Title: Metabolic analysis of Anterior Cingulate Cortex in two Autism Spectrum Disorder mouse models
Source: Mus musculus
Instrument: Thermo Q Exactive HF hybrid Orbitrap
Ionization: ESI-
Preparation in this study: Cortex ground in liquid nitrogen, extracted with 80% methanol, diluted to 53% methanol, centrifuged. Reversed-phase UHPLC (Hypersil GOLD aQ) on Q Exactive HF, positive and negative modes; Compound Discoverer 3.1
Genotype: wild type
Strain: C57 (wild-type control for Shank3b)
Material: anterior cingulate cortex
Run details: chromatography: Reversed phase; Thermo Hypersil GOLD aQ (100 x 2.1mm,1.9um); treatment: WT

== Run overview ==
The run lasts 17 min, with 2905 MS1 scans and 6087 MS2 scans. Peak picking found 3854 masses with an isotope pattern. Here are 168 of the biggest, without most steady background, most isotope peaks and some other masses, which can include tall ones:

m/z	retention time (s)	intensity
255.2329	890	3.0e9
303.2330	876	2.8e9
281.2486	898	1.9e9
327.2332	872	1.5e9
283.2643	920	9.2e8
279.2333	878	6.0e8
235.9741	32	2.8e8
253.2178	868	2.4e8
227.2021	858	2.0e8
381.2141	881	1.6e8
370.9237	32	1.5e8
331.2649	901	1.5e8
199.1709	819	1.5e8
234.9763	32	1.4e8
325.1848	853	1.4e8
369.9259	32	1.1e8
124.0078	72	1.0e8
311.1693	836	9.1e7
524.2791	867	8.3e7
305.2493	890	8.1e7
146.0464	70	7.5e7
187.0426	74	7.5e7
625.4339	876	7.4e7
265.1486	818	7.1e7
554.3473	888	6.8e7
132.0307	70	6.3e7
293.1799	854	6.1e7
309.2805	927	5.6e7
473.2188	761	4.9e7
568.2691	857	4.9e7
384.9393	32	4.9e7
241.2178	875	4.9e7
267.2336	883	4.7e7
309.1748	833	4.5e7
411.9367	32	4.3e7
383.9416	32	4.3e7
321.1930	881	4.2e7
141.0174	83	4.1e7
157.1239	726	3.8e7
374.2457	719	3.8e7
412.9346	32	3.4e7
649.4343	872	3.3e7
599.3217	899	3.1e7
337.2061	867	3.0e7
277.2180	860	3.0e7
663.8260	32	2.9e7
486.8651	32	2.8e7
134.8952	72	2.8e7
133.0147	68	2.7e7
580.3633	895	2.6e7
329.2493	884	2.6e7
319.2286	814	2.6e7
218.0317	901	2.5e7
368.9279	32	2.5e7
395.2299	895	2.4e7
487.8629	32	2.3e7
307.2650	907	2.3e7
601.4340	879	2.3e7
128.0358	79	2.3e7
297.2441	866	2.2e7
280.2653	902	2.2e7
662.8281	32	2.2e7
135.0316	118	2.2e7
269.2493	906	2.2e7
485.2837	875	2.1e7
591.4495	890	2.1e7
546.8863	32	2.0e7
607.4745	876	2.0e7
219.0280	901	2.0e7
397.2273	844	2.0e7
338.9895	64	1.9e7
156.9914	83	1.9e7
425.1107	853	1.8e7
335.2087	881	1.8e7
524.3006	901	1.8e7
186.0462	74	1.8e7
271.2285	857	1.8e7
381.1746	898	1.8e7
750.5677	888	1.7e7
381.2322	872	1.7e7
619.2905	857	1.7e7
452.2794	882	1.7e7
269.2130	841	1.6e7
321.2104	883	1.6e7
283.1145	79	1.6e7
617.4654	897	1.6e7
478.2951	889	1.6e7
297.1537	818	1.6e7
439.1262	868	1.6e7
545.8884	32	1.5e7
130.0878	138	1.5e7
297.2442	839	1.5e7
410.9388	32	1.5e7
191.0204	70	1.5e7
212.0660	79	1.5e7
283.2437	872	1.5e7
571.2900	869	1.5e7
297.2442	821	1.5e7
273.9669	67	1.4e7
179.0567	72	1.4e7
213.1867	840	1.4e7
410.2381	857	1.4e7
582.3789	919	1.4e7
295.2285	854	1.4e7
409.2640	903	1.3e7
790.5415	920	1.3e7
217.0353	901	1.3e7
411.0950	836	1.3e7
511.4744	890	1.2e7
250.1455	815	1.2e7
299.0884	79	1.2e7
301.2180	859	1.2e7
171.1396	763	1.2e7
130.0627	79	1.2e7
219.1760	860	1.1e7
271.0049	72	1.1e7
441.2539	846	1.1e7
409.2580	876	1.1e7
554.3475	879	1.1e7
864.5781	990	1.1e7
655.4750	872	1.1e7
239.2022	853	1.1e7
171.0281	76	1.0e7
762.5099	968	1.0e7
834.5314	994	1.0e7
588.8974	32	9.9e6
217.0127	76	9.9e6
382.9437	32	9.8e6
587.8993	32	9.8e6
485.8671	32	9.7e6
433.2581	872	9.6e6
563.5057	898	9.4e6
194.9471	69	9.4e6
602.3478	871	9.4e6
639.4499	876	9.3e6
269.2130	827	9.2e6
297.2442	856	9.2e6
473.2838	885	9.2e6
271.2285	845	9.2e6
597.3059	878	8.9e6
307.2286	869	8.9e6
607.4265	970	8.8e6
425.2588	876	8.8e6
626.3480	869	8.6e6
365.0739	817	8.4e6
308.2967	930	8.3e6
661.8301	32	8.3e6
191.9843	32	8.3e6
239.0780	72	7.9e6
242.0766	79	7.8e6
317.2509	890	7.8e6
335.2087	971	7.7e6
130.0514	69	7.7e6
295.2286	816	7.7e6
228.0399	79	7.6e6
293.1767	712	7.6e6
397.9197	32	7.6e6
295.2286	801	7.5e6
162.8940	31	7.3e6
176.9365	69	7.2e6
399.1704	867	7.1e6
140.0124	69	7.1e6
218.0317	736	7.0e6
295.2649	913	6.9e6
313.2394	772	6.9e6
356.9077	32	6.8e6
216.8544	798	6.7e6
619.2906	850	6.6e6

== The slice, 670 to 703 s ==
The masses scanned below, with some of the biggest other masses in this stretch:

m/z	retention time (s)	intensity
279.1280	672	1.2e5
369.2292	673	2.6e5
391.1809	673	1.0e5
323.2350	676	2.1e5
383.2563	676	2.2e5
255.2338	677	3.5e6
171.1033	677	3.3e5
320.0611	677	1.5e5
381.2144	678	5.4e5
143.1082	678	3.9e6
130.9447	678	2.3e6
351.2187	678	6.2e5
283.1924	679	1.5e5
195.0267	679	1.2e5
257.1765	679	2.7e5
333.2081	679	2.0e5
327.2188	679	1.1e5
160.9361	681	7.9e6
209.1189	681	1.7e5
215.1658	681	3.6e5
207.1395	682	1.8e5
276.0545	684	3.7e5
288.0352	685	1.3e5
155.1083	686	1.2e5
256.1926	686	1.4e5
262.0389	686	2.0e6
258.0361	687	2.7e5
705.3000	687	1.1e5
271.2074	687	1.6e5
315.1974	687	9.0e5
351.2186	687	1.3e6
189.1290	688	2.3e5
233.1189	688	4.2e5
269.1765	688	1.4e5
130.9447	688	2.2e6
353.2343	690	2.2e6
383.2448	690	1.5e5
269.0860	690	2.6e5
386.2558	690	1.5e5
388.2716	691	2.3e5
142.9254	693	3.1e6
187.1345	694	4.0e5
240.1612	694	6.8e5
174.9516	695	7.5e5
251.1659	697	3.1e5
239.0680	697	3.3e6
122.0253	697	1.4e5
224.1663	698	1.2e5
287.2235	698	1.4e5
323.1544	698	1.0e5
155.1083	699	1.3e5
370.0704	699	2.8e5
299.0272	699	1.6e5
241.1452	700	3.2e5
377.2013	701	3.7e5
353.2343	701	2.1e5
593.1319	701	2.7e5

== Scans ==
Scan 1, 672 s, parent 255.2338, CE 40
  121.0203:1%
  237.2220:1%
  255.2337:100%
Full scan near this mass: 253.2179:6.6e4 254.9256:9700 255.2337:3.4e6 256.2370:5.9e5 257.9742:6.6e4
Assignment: Tentative composition C16H31O2-. This scan alone may not settle the call.

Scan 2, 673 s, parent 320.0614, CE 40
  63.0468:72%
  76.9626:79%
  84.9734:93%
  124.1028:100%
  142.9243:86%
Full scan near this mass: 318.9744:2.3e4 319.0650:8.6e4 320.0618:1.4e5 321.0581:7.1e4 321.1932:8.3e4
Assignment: Reads as inorganic or metal-containing ion. (p = 0.65)

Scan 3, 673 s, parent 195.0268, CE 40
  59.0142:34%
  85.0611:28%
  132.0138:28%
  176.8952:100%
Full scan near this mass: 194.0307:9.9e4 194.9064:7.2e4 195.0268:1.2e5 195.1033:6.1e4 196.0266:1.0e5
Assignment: Reads as inorganic or metal-containing ion. This scan alone may not settle the call. (p = 0.78) The spectrum may be mixed.

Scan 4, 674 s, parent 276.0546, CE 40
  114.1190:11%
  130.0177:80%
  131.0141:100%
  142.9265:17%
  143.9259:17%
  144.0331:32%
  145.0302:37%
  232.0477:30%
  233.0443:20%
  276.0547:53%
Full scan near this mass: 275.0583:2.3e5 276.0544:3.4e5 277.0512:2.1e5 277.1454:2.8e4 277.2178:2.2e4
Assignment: Candidate ion formulas, none certain: C13H11ClN3O2- 0.10. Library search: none.

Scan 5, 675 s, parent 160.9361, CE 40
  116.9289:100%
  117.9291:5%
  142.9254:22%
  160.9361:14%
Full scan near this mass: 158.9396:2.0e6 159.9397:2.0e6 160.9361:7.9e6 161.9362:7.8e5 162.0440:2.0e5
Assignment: Reads as inorganic or metal-containing ion. (p = 0.80)

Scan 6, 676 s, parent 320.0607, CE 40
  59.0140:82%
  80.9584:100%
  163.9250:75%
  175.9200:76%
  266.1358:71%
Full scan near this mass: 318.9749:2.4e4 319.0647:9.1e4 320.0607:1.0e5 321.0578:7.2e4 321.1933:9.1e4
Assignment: Reads as inorganic or metal-containing ion. (p = 0.65)

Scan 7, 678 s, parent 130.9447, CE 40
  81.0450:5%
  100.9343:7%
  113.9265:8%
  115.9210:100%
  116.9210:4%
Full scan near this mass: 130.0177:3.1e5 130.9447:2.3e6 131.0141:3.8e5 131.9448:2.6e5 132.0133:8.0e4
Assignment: Reads as inorganic or metal-containing ion. (p = 0.80)

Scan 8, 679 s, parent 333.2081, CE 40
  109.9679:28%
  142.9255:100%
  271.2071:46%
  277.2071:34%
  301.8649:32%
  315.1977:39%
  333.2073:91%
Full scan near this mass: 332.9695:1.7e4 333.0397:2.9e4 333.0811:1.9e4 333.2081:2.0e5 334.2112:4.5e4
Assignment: C20H29O4-; most likely C20H30O4 as [M-H]-. No structure assigned. Much of the strong signal is not assigned to this ion.

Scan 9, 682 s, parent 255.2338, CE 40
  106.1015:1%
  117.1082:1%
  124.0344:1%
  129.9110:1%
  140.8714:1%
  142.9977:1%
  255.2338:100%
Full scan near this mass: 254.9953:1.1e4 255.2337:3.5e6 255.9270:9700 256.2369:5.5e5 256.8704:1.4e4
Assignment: Tentative composition C16H31O2-.

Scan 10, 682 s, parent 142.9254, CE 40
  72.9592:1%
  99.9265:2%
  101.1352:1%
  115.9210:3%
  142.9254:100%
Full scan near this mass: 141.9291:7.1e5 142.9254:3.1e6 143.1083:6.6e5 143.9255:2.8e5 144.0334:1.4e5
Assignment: C3BrN2-; most likely C3HBrN2 as [M-H]-. No structure assigned.

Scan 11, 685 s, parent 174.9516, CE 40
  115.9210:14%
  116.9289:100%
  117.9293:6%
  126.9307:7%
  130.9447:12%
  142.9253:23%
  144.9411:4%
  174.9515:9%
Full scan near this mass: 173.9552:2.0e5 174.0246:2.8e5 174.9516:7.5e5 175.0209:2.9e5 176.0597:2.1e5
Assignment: Reads as inorganic or metal-containing ion. (p = 0.80)

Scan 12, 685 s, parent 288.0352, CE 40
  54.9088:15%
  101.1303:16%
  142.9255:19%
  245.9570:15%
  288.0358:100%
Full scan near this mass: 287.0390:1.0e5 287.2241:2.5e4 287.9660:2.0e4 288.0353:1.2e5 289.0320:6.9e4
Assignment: Reads as inorganic or metal-containing ion. (p = 0.65)

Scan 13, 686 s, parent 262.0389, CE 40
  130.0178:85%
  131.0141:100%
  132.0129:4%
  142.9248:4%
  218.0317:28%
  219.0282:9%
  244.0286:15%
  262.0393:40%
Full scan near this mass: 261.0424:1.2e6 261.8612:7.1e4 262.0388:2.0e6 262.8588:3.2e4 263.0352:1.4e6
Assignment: Reads as metal adduct ion. (p = 0.60)

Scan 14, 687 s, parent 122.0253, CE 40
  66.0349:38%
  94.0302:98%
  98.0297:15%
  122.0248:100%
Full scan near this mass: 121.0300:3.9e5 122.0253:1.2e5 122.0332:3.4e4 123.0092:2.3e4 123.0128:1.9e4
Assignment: C6H4NO2-; most likely C6H5NO2 as [M-H]-. No structure assigned. (p = 0.83).
Fragment ions: 122.0248 precursor; 94.0302 C5H4NO- (loss of CO); 66.0349 C4H4N- (loss of C2O2)

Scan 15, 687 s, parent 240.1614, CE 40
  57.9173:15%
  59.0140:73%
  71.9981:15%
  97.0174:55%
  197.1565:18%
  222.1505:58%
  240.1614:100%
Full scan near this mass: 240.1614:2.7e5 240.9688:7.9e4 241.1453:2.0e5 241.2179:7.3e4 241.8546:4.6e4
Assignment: Tentative composition C13H22NO3-. (p = 0.82).
Fragment ions: 240.1614 precursor; 222.1505 C13H20NO2- (loss of H2O); 97.0174 C4H3NO2-•; 59.0140 C2H3O2-

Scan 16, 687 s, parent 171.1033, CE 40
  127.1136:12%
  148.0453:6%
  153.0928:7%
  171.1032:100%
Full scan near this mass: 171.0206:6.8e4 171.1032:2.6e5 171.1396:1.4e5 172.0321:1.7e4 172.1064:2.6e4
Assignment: The ion is C9H15O3-. (p = 0.99).
Fragment ions: 171.1032 precursor; 153.0928 C9H13O2- (loss of H2O); 127.1136 C8H15O- (loss of CO2)

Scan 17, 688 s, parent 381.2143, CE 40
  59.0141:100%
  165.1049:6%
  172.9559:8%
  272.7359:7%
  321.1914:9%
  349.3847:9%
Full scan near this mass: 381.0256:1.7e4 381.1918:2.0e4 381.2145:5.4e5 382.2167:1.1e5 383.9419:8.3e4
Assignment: Tentative composition C17H33O9-. This scan alone may not settle the call. (p = 0.82).
Fragment ions: 59.0141 C2H3O2-

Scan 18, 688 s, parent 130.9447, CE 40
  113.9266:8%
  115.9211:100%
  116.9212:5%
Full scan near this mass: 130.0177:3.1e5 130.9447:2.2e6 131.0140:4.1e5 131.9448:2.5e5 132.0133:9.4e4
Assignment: Reads as inorganic or metal-containing ion. (p = 0.80)

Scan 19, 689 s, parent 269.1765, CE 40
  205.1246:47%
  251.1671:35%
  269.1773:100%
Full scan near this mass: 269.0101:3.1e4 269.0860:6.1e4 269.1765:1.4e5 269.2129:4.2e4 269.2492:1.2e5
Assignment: The ion is C15H25O4-. This ion alone may not settle the call. (p = 0.90).
Fragment ions: 269.1773 precursor; 205.1246 C13H17O2-

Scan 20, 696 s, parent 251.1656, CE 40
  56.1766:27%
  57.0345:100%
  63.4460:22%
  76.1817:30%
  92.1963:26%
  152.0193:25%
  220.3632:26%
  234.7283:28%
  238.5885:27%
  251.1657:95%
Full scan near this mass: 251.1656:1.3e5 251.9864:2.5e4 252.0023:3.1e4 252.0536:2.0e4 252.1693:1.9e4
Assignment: The ion is C15H23O3-. This scan alone may not settle the call. Much of the strong signal is not assigned to this ion.

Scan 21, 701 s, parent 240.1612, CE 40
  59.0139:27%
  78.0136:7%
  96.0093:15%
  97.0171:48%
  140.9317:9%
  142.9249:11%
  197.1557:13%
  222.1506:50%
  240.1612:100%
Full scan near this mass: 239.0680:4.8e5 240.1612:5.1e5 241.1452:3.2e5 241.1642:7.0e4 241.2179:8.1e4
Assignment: C13H22NO3-; most likely C13H23NO3 as [M-H]-. No structure assigned. (p = 0.81).
Fragment ions: 240.1612 precursor; 222.1506 C13H20NO2- (loss of H2O); 197.1557 C12H21O2- (loss of HNCO); 97.0171 C4H3NO2-•; 96.0093 C4H2NO2-; 59.0139 C2H3O2-

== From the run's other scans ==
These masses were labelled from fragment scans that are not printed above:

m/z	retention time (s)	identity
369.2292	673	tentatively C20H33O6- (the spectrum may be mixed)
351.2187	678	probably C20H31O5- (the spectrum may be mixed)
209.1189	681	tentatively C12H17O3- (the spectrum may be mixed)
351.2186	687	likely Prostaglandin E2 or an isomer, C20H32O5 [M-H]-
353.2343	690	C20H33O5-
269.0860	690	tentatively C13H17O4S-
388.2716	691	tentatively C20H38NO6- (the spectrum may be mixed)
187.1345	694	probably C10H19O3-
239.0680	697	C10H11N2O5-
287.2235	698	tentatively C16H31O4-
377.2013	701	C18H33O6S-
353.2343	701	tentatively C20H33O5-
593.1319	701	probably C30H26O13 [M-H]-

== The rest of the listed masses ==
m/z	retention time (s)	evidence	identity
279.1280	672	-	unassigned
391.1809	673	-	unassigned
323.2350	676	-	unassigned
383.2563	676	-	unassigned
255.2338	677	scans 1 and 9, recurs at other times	tentatively C16H31O2- (perhaps background, or a peak's tail)
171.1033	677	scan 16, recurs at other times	C9H15O3- (perhaps background, or a peak's tail)
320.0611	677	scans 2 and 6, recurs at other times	probably an inorganic or metal-containing ion (perhaps background, or a peak's tail)
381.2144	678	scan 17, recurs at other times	tentatively C17H33O9- (perhaps background, or a peak's tail)
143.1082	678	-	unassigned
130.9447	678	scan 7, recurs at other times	probably an inorganic or metal-containing ion (perhaps background, or a peak's tail)
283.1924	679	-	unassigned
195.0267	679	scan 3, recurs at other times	probably an inorganic or metal-containing ion (perhaps background, or a peak's tail)
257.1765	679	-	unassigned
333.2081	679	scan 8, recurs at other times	probably C20H30O4 [M-H]- (the spectrum may be mixed) (perhaps background, or a peak's tail)
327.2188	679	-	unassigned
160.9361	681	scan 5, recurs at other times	probably an inorganic or metal-containing ion (perhaps background, or a peak's tail)
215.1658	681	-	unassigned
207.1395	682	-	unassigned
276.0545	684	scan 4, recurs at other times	unassigned (perhaps background, or a peak's tail)
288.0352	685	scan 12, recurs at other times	probably an inorganic or metal-containing ion (perhaps background, or a peak's tail)
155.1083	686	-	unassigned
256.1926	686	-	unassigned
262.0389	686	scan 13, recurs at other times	probably a metal adduct ion (perhaps background, or a peak's tail)
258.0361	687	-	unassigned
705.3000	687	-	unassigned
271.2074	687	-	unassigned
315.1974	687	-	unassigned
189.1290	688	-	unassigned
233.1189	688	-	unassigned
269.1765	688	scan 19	probably C15H25O4-
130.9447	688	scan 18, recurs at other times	probably an inorganic or metal-containing ion (perhaps background, or a peak's tail)
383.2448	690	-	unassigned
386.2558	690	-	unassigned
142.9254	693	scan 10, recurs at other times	probably C3HBrN2 [M-H]- (perhaps background, or a peak's tail)
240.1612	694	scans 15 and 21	probably C13H23NO3 [M-H]-
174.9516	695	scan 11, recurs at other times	probably an inorganic or metal-containing ion (perhaps background, or a peak's tail)
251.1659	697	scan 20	probably C15H23O3- (the spectrum may be mixed)
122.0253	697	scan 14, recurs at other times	probably C6H5NO2 [M-H]- (perhaps background, or a peak's tail)
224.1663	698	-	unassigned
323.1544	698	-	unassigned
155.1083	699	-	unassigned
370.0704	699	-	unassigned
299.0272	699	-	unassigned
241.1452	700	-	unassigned